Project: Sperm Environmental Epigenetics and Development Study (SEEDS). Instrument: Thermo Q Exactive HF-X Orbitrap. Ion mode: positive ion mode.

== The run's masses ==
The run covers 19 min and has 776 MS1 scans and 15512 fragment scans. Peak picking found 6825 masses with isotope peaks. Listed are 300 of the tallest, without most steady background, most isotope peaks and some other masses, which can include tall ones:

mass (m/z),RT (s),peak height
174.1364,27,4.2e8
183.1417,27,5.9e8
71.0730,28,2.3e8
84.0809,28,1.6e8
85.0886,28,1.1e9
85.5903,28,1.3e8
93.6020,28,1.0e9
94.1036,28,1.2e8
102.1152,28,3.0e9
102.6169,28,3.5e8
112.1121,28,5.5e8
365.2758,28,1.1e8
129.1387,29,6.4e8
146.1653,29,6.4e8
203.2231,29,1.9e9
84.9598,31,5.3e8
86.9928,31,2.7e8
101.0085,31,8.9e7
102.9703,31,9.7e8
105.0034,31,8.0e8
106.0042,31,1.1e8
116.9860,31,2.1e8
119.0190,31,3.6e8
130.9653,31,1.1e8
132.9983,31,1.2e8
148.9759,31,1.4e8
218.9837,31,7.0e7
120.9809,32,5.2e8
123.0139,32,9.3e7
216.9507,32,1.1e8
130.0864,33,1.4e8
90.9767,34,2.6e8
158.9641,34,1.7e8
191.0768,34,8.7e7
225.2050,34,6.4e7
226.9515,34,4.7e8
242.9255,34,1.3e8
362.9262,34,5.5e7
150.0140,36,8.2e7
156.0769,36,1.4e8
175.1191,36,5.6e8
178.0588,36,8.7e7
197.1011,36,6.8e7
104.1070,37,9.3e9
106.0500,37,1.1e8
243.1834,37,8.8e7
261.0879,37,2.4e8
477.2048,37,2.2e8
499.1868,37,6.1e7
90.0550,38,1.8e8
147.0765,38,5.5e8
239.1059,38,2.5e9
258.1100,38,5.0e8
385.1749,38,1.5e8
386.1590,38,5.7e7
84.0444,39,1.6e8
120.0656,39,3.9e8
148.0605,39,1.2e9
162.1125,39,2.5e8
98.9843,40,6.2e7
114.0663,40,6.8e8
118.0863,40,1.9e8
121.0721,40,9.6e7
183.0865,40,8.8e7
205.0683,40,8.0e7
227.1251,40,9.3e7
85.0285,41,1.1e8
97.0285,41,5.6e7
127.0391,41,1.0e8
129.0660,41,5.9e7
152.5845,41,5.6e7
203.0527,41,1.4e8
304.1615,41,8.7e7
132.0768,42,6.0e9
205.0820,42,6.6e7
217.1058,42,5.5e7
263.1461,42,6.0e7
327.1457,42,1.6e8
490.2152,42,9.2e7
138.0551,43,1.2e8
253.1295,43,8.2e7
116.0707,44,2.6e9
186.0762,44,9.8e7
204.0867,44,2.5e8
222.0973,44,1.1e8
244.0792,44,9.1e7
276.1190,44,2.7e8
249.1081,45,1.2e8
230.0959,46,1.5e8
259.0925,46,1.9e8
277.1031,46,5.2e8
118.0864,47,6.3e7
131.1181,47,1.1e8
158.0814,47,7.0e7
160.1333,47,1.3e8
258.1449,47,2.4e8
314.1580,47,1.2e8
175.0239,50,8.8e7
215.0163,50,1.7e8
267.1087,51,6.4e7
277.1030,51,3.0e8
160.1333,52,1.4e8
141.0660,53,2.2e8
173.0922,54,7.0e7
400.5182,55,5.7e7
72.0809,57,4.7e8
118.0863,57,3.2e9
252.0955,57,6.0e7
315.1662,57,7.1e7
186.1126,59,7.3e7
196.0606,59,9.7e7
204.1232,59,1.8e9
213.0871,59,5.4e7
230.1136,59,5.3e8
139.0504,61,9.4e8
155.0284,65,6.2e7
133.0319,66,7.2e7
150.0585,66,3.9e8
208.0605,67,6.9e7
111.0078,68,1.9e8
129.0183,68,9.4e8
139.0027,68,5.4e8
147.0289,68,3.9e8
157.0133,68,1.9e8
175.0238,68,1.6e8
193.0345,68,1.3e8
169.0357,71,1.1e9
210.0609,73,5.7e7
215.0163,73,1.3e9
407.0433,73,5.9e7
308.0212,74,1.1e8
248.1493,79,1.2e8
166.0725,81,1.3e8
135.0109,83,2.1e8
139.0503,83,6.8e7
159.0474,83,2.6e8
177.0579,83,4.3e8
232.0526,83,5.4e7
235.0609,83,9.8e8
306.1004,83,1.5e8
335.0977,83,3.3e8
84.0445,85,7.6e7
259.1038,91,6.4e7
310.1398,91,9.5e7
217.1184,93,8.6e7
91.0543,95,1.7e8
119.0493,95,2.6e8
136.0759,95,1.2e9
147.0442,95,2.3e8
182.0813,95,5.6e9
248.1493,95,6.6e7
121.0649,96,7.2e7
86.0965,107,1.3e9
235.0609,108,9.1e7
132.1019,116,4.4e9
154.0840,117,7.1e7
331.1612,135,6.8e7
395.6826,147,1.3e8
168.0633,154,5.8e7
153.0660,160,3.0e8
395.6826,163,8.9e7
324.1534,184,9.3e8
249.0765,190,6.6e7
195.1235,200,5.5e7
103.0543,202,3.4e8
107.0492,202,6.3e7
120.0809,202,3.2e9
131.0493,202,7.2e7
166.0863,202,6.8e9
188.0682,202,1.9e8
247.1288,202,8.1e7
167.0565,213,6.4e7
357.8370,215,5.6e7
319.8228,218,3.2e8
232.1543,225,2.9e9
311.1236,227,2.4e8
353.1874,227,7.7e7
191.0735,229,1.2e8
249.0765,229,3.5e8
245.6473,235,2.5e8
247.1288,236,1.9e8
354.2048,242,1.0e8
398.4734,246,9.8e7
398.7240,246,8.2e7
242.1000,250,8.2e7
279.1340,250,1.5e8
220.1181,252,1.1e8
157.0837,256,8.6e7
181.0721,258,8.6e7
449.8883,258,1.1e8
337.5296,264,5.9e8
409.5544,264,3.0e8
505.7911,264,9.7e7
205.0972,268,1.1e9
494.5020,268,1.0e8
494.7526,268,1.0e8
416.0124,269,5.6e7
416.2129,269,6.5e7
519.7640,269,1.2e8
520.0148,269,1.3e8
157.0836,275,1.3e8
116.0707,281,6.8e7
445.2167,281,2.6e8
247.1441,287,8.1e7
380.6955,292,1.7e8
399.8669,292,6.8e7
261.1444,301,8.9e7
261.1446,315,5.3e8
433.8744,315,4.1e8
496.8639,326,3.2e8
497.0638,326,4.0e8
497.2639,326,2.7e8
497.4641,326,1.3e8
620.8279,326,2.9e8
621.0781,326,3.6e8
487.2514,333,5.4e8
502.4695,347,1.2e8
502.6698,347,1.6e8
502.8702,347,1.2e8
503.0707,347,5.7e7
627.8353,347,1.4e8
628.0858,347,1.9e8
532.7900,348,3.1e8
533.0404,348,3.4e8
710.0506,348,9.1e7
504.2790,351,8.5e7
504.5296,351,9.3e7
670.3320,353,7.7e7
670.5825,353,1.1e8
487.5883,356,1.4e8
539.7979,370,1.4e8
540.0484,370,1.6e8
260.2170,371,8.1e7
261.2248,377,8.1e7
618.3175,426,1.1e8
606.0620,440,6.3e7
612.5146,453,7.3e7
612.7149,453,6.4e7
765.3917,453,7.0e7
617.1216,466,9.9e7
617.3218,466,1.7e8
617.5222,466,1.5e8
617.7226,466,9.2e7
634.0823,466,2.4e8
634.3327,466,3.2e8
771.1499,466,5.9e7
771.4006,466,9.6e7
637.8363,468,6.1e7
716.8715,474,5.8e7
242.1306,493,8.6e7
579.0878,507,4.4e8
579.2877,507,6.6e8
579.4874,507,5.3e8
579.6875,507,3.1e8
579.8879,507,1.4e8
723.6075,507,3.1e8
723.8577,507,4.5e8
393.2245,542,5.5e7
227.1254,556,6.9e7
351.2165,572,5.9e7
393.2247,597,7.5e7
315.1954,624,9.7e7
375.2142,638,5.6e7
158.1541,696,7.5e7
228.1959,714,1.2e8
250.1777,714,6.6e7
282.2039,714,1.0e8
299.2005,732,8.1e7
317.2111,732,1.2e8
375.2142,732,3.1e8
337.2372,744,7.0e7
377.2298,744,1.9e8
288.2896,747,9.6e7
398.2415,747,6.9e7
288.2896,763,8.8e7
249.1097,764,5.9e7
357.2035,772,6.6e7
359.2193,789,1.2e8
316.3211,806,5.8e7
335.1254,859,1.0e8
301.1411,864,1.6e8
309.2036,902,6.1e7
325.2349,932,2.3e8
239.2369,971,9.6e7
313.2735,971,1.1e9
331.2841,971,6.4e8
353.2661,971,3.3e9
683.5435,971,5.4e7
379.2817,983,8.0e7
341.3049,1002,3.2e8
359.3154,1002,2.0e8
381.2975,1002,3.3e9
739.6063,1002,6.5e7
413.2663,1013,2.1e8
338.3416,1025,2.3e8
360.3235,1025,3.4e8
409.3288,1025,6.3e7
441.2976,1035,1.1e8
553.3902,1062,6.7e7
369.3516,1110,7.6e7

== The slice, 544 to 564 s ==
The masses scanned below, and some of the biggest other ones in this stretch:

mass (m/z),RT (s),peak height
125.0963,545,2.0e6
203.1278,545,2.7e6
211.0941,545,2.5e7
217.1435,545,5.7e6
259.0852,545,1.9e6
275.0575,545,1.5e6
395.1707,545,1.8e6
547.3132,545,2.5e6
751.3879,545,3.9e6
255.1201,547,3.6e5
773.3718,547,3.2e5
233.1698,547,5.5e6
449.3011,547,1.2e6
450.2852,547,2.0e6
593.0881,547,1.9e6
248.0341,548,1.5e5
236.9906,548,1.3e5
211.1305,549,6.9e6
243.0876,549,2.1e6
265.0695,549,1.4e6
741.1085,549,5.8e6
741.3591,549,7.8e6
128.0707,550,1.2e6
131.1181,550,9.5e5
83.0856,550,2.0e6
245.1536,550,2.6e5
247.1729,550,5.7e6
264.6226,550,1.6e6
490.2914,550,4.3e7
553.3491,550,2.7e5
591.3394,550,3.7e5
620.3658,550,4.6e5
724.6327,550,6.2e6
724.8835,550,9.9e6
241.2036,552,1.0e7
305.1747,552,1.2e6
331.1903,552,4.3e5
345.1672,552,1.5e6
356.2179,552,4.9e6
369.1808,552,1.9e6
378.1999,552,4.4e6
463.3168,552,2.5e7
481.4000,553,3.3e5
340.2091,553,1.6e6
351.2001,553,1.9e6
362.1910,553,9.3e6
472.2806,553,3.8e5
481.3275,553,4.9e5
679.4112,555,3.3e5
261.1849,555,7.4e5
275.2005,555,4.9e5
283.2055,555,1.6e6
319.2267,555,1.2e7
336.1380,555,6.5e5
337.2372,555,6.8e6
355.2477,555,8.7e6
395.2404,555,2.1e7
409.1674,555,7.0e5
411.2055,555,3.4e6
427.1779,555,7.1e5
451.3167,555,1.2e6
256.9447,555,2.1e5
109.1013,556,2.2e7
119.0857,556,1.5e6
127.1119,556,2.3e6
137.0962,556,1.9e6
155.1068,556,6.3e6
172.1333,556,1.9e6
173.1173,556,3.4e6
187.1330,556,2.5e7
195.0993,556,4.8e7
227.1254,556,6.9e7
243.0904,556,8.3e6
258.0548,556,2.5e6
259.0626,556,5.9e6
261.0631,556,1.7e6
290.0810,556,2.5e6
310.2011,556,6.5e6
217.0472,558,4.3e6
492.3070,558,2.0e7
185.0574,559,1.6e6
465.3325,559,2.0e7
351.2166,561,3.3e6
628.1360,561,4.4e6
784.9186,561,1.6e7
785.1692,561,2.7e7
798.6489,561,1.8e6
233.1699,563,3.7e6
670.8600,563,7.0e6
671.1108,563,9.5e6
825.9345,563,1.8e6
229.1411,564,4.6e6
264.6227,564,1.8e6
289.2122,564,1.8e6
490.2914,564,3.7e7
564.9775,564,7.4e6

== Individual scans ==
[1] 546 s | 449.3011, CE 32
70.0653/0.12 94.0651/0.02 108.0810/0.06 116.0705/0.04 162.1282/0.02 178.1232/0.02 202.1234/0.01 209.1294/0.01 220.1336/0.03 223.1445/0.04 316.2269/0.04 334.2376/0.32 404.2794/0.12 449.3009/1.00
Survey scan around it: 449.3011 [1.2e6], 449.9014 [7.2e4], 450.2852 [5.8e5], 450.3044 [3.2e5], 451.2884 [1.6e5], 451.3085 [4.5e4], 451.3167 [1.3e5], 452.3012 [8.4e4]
Tentative composition C25H41N2O5+. Confidence 0.89.
Annotated peaks: 70.0653 C4H8N+; 94.0651 C6H8N+; 108.0810 C7H10N+; 116.0705 C5H10NO2+; 162.1282 C11H16N+; 178.1232 C11H16NO+; 202.1234 C13H16NO+; 209.1294 C11H17N2O2+; 220.1336 C13H18NO2+; 223.1445 C12H19N2O2+; 316.2269 C20H30NO2+; 334.2376 C20H32NO3+; 404.2794 C24H38NO4+; 449.3009 precursor

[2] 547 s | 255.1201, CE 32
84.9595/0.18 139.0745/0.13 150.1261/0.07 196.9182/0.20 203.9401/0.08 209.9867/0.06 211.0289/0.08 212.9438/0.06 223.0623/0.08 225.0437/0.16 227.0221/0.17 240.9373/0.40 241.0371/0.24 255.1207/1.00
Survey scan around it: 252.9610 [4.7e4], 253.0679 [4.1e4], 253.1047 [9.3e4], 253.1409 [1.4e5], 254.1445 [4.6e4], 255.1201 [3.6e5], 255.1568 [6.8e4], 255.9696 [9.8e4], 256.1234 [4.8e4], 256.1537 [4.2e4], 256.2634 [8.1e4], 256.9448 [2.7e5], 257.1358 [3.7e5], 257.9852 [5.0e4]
Tentative composition C11H20NaO5+. This ion alone may not settle the call.

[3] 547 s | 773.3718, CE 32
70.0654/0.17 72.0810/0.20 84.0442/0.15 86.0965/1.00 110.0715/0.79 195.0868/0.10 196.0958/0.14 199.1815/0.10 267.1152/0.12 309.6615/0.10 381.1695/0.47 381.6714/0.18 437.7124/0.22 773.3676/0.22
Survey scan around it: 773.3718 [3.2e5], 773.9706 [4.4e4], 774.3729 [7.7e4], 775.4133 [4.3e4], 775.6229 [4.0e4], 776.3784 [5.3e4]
Likely formula C35H54N6O12 ([M+Na]+, ion C35H54N6NaO12+). This ion alone may not settle the call. Confidence 0.73.
Annotated peaks: 70.0654 C4H8N+; 72.0810 C4H10N+; 84.0442 C4H6NO+; 86.0965 C5H12N+; 110.0715 C5H8N3+; 195.0868 C7H15O6+; 196.0958 C8H12N4O2+•; 199.1815 C11H23N2O+; 773.3676 precursor

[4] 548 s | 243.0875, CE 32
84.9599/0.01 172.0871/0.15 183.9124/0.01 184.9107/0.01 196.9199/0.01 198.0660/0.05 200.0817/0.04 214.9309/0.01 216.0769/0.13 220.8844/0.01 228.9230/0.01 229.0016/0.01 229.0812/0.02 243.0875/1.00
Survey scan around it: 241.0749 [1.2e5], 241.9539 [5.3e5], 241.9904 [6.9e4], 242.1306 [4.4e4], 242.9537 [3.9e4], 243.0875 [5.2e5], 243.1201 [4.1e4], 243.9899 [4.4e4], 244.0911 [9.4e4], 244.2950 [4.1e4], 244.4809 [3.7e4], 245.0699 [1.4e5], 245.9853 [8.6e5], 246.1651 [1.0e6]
[M+H]+, C12H10N4O2, Cc1cc2nc3[nH]c(=O)[nH]c(=O)c3nc2cc1C, lumichrome [level 2].
Annotated peaks: 172.0871 C10H10N3+; 198.0660 C11H8N3O+; 200.0817 C11H10N3O+; 216.0769 C11H10N3O2+; 243.0875 precursor

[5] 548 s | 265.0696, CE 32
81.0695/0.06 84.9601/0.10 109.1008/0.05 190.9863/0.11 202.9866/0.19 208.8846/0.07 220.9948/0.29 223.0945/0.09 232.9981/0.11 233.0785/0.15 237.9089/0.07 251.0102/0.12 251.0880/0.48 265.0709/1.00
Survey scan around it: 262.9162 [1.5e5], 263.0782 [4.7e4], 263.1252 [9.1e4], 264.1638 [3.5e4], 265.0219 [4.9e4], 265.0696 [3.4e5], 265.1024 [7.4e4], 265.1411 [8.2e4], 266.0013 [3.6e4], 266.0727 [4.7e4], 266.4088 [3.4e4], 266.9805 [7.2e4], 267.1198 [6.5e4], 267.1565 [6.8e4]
Comes out with scan 4, and together they fit one molecule, C12H10N4O2, as [M+H]+ there and [M+Na]+ here. The ion is then C12H10N4NaO2+.

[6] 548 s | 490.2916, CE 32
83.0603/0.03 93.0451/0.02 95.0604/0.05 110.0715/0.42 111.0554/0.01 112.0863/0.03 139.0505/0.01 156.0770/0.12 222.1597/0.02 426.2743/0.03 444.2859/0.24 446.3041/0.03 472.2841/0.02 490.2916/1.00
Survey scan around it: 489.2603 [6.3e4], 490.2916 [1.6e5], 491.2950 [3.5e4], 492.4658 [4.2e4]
Likely formula C26H39N3O6 ([M+H]+, ion C26H40N3O6+). Confidence 0.86.
Chance of each structure for C26H39N3O6 [M+H]+: O=C(CCCCCCC1C(=O)C=CC1C=CC(O)CCCCCO)NC(Cc1cnc[nH]1)C(=O)O (in silico) (9%); CCCCCC(O)C=CC1C(O)CC(=O)C1CC=CCCCC(=O)NC(Cc1cnc[nH]1)C(=O)O (in silico) (4%); something else (87%)
Annotated peaks: 83.0603 C4H7N2+; 95.0604 C5H7N2+; 110.0715 C5H8N3+; 112.0863 C5H10N3+; 156.0770 C6H10N3O2+; 426.2743 C25H36N3O3+; 444.2859 C25H38N3O4+; 490.2916 precursor

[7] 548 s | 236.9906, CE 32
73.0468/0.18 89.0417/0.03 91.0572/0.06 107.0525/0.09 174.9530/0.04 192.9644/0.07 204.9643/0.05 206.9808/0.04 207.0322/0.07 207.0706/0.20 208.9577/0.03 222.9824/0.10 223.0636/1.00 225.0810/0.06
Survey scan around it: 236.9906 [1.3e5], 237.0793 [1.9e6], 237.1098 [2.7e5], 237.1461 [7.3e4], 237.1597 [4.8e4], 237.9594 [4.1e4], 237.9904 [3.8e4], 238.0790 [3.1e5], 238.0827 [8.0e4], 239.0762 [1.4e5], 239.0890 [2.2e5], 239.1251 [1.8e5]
Reads as siloxane background ion. Confidence 0.95. The spectrum may be mixed.

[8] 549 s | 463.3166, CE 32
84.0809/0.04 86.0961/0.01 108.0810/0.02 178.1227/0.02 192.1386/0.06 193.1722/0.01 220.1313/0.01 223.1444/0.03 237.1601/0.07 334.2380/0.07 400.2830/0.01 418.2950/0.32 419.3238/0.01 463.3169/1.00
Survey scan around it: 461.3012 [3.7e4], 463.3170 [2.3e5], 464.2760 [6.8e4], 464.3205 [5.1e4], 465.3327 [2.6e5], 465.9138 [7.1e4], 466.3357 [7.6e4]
Tentative composition C26H43N2O5+. Confidence 0.75.
Annotated peaks: 84.0809 C5H10N+; 86.0961 C5H12N+; 108.0810 C7H10N+; 178.1227 C11H16NO+; 192.1386 C12H18NO+; 223.1444 C12H19N2O2+; 237.1601 C13H21N2O2+; 334.2380 C20H32NO3+; 418.2950 C25H40NO4+; 463.3169 precursor

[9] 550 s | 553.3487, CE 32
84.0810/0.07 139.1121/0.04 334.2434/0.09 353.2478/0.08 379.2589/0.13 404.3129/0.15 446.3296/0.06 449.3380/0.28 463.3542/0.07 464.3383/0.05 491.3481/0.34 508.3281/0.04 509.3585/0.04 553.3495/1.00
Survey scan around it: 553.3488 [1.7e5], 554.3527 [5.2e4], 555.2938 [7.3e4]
Mass differences fit CO2 to 509.3585, CH3NO to 508.3281. Fragments with one fitting formula: 139.1121 C9H15O+, 84.0810 C5H10N+.

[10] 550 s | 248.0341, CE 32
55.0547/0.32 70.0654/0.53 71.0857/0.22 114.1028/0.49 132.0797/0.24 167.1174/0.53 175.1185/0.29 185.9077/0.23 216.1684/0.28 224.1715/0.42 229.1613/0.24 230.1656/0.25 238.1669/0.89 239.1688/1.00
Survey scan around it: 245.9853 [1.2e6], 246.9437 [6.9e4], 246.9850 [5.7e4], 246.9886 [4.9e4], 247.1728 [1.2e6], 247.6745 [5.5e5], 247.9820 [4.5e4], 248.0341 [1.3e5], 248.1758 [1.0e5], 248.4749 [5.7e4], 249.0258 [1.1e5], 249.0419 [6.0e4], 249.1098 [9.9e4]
Reads as inorganic or metal-containing ion. This scan alone may not settle the call. Confidence 0.78. The spectrum may be mixed.

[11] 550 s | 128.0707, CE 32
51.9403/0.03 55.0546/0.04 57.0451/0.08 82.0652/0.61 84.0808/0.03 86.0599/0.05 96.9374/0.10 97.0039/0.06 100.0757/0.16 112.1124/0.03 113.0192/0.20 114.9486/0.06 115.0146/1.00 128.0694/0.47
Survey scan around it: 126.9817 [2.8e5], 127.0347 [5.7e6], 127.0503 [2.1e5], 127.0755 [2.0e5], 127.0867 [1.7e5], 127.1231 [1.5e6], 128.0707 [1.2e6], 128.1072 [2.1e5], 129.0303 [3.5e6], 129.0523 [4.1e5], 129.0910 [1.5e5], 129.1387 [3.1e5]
The ion is C6H10NO2+.

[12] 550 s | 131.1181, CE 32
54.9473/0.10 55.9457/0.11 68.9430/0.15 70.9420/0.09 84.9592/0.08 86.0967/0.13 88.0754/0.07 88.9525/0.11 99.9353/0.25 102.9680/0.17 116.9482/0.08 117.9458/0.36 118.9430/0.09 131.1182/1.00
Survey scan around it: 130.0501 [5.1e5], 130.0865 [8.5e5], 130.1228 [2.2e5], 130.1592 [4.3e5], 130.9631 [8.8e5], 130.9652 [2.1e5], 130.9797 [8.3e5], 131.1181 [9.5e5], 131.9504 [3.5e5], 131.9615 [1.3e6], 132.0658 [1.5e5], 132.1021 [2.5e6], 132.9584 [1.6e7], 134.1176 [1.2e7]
Reads as inorganic or metal-containing ion. Confidence 0.80. The spectrum may be mixed.

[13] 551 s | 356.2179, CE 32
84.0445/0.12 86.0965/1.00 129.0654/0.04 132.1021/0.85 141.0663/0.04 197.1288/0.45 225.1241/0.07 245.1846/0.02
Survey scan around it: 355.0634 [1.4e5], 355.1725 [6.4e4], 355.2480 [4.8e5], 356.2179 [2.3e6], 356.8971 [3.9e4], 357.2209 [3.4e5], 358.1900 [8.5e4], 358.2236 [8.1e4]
The ion is C17H30N3O5+. Confidence 1.00.
Annotated peaks: 84.0445 C4H6NO+; 86.0965 C5H12N+; 132.1021 C6H14NO2+; 141.0663 C6H9N2O2+; 197.1288 C10H17N2O2+; 225.1241 C11H17N2O3+

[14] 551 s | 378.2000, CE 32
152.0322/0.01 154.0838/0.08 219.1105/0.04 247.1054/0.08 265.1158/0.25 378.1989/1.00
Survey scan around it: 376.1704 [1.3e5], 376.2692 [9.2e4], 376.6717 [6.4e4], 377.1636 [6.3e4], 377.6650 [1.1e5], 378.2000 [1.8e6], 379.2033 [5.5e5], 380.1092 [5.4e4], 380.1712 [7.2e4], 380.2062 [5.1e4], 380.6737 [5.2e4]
Likely formula C17H29N3O5 ([M+Na]+, ion C17H29N3NaO5+). Confidence 0.98.
Chance of each structure for C17H29N3O5 [M+Na]+: CC(C)CC(NC(=O)C(CC(C)C)NC(=O)C1CCC(=O)N1)C(=O)O (in silico) (5%); CCC(C)C(NC(=O)C1CCC(=O)N1)C(=O)NC(CC(C)C)C(=O)O (in silico) (4%); CCC(C)C(NC(=O)C(NC(=O)C1CCC(=O)N1)C(C)CC)C(=O)O (in silico) (3%); CCC(C)C(NC(=O)C(CC(C)C)NC(=O)C1CCC(=O)N1)C(=O)O (in silico) (3%); something else (85%)
Annotated peaks: 152.0322 C5H7NNaO3+; 154.0838 C6H13NNaO2+; 219.1105 C10H16N2NaO2+; 247.1054 C11H16N2NaO3+; 265.1158 C11H18N2NaO4+; 378.1989 precursor

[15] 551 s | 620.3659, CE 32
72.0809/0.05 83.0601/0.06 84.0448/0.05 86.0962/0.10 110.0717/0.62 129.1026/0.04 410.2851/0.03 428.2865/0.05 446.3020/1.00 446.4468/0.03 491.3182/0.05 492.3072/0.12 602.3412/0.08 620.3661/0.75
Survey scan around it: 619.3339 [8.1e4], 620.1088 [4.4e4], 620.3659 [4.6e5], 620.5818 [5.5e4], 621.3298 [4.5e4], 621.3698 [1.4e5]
Fragments with one fitting formula: 110.0717 C5H8N3+, 86.0962 C5H12N+, 84.0448 C4H6NO+, 83.0601 C4H7N2+, 72.0809 C4H10N+. Candidate ion formulas, none certain: C31H50N5O8+ 0.29; C29H55N3O9P+ 0.14.

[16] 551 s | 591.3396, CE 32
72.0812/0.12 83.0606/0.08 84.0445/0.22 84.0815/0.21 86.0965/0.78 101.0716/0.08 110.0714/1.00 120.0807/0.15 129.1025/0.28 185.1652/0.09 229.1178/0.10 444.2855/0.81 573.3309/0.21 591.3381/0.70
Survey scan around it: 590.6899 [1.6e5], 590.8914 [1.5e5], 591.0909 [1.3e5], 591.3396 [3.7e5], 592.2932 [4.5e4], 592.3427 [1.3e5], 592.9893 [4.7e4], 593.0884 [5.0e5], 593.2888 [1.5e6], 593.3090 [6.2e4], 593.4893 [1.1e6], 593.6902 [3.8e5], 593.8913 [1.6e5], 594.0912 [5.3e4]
Fragments with one fitting formula: 129.1025 C6H13N2O+, 120.0807 C8H10N+, 110.0714 C5H8N3+, 86.0965 C5H12N+, 84.0445 C4H6NO+, 83.0606 C4H7N2+, 72.0812 C4H10N+. The spectrum may be mixed.

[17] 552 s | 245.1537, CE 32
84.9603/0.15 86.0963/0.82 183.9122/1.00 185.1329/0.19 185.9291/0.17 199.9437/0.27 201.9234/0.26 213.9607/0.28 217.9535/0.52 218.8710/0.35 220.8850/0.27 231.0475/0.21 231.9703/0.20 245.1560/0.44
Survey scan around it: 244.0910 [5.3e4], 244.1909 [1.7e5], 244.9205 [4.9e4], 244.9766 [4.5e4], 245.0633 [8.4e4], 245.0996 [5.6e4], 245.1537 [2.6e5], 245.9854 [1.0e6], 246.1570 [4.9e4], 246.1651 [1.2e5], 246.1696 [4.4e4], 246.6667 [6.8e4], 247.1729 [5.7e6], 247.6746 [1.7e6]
Mass differences fit C2H4O2 to 185.1329. Fragments with one fitting formula: 86.0963 C5H12N+.

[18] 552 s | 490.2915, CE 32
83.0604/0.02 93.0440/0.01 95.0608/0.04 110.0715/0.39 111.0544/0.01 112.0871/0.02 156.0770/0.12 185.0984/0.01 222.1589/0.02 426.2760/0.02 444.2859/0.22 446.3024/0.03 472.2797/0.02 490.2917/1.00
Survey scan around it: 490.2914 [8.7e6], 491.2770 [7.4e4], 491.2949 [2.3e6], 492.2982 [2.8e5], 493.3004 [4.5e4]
Likely formula C26H39N3O6 ([M+H]+, ion C26H40N3O6+). Confidence 0.86. Class: Carboxylic acids and derivatives.
Chance of each structure for C26H39N3O6 [M+H]+: O=C(CCCCCCC1C(=O)C=CC1C=CC(O)CCCCCO)NC(Cc1cnc[nH]1)C(=O)O (in silico) (9%); CCCCCC(O)C=CC1C(O)CC(=O)C1CC=CCCCC(=O)NC(Cc1cnc[nH]1)C(=O)O (in silico) (4%); something else (87%)
Annotated peaks: 83.0604 C4H7N2+; 95.0608 C5H7N2+; 110.0715 C5H8N3+; 112.0871 C5H10N3+; 156.0770 C6H10N3O2+; 426.2760 C25H36N3O3+; 444.2859 C25H38N3O4+; 446.3024 C25H40N3O4+; 472.2797 C26H38N3O5+; 490.2917 precursor

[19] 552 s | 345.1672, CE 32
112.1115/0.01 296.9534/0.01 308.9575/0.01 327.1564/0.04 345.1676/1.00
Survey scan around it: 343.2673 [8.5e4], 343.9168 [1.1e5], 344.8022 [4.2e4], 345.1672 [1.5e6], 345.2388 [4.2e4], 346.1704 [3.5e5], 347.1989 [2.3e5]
Likely formula C18H26O5 ([M+Na]+, ion C18H26NaO5+). Confidence 0.77.
Chance of each structure for C18H26O5 [M+Na]+: Zeranol, CC1CCCC(O)CCCCCc2cc(O)cc(O)c2C(=O)O1 (42%); something else (58%)
Annotated peaks: 327.1564 C18H24NaO4+; 345.1676 precursor

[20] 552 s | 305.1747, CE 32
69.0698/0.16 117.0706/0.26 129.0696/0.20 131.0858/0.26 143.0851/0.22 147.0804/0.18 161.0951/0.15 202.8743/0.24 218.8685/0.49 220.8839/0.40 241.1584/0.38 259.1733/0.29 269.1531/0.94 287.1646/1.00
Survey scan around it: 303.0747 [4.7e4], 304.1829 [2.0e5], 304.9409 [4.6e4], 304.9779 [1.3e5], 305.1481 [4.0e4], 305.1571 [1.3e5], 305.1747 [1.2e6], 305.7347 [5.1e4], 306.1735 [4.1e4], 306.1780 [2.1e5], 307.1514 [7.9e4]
The ion is C18H25O4+. Confidence 1.00.
Annotated peaks: 69.0698 C5H9+; 117.0706 C9H9+; 129.0696 C10H9+; 131.0858 C10H11+; 143.0851 C11H11+; 147.0804 C10H11O+; 241.1584 C17H21O+; 269.1531 C18H21O2+; 287.1646 C18H23O3+

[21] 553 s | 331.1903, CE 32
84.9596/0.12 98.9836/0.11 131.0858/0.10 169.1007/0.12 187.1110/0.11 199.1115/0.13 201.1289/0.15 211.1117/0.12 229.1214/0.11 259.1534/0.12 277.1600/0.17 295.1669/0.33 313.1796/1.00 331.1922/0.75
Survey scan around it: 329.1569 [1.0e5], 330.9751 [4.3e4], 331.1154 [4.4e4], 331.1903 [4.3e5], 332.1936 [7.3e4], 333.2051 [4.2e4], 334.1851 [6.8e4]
The ion is C20H27O4+. Confidence 0.99.
Annotated peaks: 131.0858 C10H11+; 169.1007 C13H13+; 187.1110 C13H15O+; 199.1115 C14H15O+; 211.1117 C15H15O+; 277.1600 C20H21O+; 313.1796 C20H25O3+; 331.1922 precursor

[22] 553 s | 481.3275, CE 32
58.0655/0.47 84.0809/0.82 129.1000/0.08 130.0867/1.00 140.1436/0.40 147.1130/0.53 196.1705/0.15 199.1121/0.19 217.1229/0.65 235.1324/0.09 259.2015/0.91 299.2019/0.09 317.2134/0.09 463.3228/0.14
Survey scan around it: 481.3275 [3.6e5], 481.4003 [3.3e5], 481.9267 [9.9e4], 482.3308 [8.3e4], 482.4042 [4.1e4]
Tentative composition C26H45N2O6+. Confidence 0.51. The spectrum may be mixed.
Annotated peaks: 58.0655 C3H8N+; 84.0809 C5H10N+; 130.0867 C6H12NO2+; 140.1436 C9H18N+; 147.1130 C6H15N2O2+; 196.1705 C12H22NO+; 199.1121 C14H15O+; 217.1229 C14H17O2+; 235.1324 C14H19O3+; 259.2015 C13H27N2O3+

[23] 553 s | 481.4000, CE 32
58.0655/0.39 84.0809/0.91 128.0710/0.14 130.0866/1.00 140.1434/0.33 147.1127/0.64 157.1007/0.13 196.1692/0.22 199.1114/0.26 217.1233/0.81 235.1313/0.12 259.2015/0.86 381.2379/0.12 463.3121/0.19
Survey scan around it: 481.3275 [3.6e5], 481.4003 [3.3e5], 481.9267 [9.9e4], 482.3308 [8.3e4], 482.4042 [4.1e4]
Candidate ion formulas, none certain: C28H53N2O4+ 0.78. If C28H53N2O4+: fragment formulas: 259.2015 C13H27N2O3+, 217.1233 C14H17O2+, 199.1114 C14H15O+, 196.1692 C12H22NO+, 157.1007 C12H13+, 147.1127 C6H15N2O2+, 140.1434 C9H18N+, 130.0866 C6H12NO2+, 128.0710 C6H10NO2+, 84.0809 C5H10N+, 58.0655 C3H8N+. The spectrum may be mixed.

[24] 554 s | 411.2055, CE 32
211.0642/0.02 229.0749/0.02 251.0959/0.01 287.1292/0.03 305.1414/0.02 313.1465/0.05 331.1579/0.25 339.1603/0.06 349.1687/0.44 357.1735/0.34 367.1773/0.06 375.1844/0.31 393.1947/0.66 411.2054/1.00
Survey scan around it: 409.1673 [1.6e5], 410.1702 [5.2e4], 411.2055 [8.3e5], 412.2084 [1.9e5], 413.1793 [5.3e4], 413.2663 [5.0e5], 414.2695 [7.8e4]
Mass differences fit H2O to 393.1947, 2 H2O to 375.1844, 3 H2O to 357.1735.

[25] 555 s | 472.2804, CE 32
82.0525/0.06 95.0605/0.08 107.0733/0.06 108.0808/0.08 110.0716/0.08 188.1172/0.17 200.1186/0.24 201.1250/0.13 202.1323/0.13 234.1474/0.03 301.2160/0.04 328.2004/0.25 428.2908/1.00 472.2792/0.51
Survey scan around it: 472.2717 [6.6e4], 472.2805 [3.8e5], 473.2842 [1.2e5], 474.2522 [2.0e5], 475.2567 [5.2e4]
Tentative composition C26H38N3O5+. This ion alone may not settle the call. Confidence 0.73.
Annotated peaks: 95.0605 C5H7N2+; 108.0808 C7H10N+; 110.0716 C5H8N3+; 200.1186 C12H14N3+; 301.2160 C20H29O2+; 328.2004 C16H28N2O5+•; 428.2908 C25H38N3O3+; 472.2792 precursor

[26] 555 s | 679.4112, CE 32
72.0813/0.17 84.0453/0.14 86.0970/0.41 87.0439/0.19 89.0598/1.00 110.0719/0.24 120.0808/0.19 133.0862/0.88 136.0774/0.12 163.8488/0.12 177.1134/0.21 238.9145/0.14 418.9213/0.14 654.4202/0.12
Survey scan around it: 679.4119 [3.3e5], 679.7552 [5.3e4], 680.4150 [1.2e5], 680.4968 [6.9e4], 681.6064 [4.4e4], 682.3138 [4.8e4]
Fragments with one fitting formula: 133.0862 C6H13O3+, 120.0808 C8H10N+, 110.0719 C5H8N3+, 89.0598 C4H9O2+, 87.0439 C4H7O2+, 86.0970 C5H12N+, 72.0813 C4H10N+.

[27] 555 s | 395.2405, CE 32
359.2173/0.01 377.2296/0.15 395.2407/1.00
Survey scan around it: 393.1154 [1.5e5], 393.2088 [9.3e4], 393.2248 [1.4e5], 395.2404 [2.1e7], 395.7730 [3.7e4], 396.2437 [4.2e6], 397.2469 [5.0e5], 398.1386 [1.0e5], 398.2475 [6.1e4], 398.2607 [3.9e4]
Likely formula C20H36O6 ([M+Na]+, ion C20H36NaO6+). Confidence 0.88.
Annotated peaks: 377.2296 C20H34NaO5+; 395.2407 precursor

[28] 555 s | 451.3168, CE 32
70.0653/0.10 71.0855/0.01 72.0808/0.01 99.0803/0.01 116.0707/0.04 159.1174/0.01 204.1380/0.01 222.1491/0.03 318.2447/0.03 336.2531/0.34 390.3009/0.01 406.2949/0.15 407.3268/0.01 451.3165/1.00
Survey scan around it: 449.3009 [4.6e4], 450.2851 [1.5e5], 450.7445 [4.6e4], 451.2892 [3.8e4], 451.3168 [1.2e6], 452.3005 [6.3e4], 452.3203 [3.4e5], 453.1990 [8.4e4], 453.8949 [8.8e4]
Tentative composition C25H43N2O5+. Confidence 0.87.
Annotated peaks: 70.0653 C4H8N+; 116.0707 C5H10NO2+; 222.1491 C13H20NO2+; 336.2531 C20H34NO3+; 390.3009 C24H40NO3+; 406.2949 C24H40NO4+; 451.3165 precursor

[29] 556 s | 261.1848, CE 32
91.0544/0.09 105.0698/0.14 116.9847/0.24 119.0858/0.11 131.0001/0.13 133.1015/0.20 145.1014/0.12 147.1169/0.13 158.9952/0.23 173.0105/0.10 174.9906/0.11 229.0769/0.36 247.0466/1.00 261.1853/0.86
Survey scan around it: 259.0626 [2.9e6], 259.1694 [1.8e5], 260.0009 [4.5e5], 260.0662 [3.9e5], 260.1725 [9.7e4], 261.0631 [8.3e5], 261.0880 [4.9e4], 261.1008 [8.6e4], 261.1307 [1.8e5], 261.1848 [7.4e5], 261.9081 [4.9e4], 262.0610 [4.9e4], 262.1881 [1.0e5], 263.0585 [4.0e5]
The ion is C17H25O2+. This scan alone may not settle the call. Some main peaks are unassigned, so the spectrum may be mixed. The spectrum may be mixed.

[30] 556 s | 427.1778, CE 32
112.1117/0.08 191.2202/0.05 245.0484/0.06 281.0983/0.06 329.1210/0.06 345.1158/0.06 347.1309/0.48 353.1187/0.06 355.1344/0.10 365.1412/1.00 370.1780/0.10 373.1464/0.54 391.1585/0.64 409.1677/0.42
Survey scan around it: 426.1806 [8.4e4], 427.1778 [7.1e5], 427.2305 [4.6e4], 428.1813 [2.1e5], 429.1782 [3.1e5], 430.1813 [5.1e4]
Mass differences fit H2O to 409.1677, 3 H2O to 373.1464. Candidate ion formulas, none certain: C24H28ClN2O3+ 0.54. Top candidate: [M+H]+ of C24H27ClN2O3. If C24H28ClN2O3+: peaks explained: 409.1677 C24H26ClN2O2+, 391.1585 C24H24ClN2O+, 373.1464 C24H22ClN2+, 365.1412 C22H22ClN2O+, 347.1309 C22H20ClN2+, 345.1158 C22H18ClN2+, 245.0484 C13H10ClN2O+, 112.1117 C7H14N+.

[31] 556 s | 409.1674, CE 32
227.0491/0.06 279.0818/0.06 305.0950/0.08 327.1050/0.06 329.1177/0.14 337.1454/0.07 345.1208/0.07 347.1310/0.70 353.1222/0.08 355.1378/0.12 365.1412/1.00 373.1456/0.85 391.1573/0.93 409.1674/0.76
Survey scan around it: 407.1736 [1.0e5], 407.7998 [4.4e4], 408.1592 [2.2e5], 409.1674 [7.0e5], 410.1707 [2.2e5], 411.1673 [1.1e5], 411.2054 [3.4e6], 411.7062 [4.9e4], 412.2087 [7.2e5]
Mass differences fit H2O to 391.1573, 2 H2O to 373.1456. Candidate ion formulas, none certain: C22H22FN4O3+ 0.69. Top candidate: [M+H]+ of C22H21FN4O3. If C22H22FN4O3+: fragment formulas: 391.1573 C22H20FN4O2+, 373.1456 C22H18FN4O+, 365.1412 C20H18FN4O2+, 347.1310 C20H16FN4O+, 327.1050 C20H12FN4+, 279.0818 C18H12FO2+.

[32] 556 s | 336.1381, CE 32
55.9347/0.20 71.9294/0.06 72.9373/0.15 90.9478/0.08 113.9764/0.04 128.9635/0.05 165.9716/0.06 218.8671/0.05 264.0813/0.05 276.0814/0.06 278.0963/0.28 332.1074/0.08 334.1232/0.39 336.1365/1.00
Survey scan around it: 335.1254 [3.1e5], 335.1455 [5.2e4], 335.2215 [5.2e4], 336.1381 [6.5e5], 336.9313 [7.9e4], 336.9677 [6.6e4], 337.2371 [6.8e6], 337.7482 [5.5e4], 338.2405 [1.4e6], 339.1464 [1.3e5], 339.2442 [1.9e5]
Likely iron adduct ion: FeC17H28O3+. Confidence 0.90.

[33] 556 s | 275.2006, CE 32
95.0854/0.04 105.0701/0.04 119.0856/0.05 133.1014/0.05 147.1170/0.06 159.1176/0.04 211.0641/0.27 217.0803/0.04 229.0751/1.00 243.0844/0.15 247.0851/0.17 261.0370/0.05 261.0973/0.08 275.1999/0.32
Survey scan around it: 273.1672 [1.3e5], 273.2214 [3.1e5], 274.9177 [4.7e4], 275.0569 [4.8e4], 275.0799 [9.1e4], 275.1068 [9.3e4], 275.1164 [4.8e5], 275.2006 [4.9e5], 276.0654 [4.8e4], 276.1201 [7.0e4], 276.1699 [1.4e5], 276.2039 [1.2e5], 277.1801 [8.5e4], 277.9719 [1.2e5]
Tentative composition C18H27O2+. Some main peaks are unassigned, so the spectrum may be mixed. The spectrum may be mixed.

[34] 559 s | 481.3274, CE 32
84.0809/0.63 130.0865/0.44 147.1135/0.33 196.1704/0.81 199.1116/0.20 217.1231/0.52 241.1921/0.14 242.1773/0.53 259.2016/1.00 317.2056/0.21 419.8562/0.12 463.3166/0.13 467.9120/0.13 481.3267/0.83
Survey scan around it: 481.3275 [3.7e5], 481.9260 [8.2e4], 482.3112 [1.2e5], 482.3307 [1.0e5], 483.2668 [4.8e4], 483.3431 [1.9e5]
Tentative composition C26H45N2O6+. Confidence 0.51.
Annotated peaks: 84.0809 C5H10N+; 130.0865 C6H12NO2+; 147.1135 C6H15N2O2+; 196.1704 C12H22NO+; 199.1116 C14H15O+; 217.1231 C14H17O2+; 241.1921 C13H25N2O2+; 242.1773 C16H22N2+•; 259.2016 C13H27N2O3+; 463.3166 C26H43N2O5+; 481.3267 precursor

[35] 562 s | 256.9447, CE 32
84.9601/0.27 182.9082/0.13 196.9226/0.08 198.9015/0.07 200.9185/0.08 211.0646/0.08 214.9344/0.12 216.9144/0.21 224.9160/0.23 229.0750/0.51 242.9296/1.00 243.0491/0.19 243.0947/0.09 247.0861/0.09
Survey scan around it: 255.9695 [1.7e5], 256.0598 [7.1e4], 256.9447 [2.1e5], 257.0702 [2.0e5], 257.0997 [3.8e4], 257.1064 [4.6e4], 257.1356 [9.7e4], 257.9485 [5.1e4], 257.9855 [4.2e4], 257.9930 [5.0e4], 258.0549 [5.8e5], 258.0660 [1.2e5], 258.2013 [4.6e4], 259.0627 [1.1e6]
Reads as inorganic or metal-containing ion. Confidence 0.80. The spectrum may be mixed.

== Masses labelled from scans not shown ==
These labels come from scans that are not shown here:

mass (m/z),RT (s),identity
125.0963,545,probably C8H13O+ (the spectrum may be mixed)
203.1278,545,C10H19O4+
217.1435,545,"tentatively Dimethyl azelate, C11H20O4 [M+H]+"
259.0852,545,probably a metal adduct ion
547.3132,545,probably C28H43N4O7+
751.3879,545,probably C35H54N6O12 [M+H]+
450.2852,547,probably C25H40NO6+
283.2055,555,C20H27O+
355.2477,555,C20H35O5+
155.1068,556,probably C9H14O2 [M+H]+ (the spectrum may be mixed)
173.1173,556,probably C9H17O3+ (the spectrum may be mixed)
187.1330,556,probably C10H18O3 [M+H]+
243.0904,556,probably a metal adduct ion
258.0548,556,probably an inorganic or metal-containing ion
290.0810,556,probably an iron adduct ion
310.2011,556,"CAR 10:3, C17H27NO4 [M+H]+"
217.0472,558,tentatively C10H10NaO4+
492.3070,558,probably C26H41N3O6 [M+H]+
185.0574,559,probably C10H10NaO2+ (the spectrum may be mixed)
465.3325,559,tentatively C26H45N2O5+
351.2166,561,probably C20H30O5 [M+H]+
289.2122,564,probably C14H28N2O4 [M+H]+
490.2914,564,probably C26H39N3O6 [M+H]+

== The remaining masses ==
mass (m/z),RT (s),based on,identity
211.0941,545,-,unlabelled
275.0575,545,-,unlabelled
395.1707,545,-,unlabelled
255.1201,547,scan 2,tentatively C11H20NaO5+
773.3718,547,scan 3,probably C35H54N6O12 [M+Na]+
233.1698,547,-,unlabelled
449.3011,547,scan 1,tentatively C25H41N2O5+
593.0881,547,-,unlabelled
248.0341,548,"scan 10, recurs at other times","probably an inorganic or metal-containing ion (perhaps background, or a peak's tail)"
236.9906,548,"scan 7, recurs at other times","probably a siloxane background ion (perhaps background, or a peak's tail)"
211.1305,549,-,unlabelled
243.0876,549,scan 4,"putatively lumichrome, C12H10N4O2 [M+H]+"
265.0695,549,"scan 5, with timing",probably [M+Na]+ of the molecule that gives 243.0876 (putatively lumichrome)
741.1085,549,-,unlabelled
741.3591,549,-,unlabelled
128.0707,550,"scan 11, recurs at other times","probably C6H10NO2+ (perhaps background, or a peak's tail)"
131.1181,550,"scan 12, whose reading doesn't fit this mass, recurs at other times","unlabelled (perhaps background, or a peak's tail)"
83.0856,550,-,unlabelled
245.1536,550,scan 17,unlabelled
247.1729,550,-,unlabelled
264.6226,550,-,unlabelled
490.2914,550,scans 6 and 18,probably C26H39N3O6 [M+H]+
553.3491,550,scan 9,unlabelled
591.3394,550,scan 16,unlabelled
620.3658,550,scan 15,unlabelled
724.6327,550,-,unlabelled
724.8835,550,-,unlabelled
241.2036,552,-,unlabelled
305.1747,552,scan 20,C18H25O4+
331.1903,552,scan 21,C20H27O4+
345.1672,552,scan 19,probably C18H26O5 [M+Na]+
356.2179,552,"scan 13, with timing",probably [M+H]+ of the molecule that gives 378.1999 (C17H29N3O5)
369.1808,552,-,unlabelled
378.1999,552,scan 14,probably C17H29N3O5 [M+Na]+
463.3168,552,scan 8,tentatively C26H43N2O5+
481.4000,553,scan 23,unlabelled
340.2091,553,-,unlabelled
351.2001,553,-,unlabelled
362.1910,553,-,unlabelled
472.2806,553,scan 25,tentatively C26H38N3O5+
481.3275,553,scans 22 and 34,tentatively C26H45N2O6+ (the spectrum may be mixed)
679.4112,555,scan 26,unlabelled
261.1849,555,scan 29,probably C17H25O2+ (the spectrum may be mixed)
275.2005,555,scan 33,tentatively C18H27O2+ (the spectrum may be mixed)
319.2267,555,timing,probably [M+H-2H2O]+ of the molecule that gives 355.2477 (C20H34O5)
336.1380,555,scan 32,probably an iron adduct ion
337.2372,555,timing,probably [M+H-H2O]+ of the molecule that gives 355.2477 (C20H34O5)
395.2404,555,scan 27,probably C20H36O6 [M+Na]+
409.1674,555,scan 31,unlabelled
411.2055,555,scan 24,unlabelled
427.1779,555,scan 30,unlabelled
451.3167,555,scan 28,tentatively C25H43N2O5+
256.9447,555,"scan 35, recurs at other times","probably an inorganic or metal-containing ion (perhaps background, or a peak's tail)"
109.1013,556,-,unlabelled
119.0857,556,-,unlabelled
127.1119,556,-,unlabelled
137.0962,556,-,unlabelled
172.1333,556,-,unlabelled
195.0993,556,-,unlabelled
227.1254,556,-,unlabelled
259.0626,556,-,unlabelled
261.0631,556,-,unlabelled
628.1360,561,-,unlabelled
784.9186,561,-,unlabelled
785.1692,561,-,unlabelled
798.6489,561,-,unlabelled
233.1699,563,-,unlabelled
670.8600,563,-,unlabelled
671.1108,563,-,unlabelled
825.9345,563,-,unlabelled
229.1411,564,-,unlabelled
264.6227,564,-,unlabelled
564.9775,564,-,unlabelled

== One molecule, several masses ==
- At 549 s, 2 masses probably come from one molecule, putatively lumichrome (C12H10N4O2): 243.0876 [M+H]+ and 265.0695 [M+Na]+.
- At 552 s, 2 masses probably come from one molecule, C17H29N3O5: 378.1999 [M+Na]+ and 356.2179 [M+H]+.
- At 555 s, 3 masses probably come from one molecule, C20H34O5: 355.2477 [M+H]+, 337.2372 [M+H-H2O]+ and 319.2267 [M+H-2H2O]+.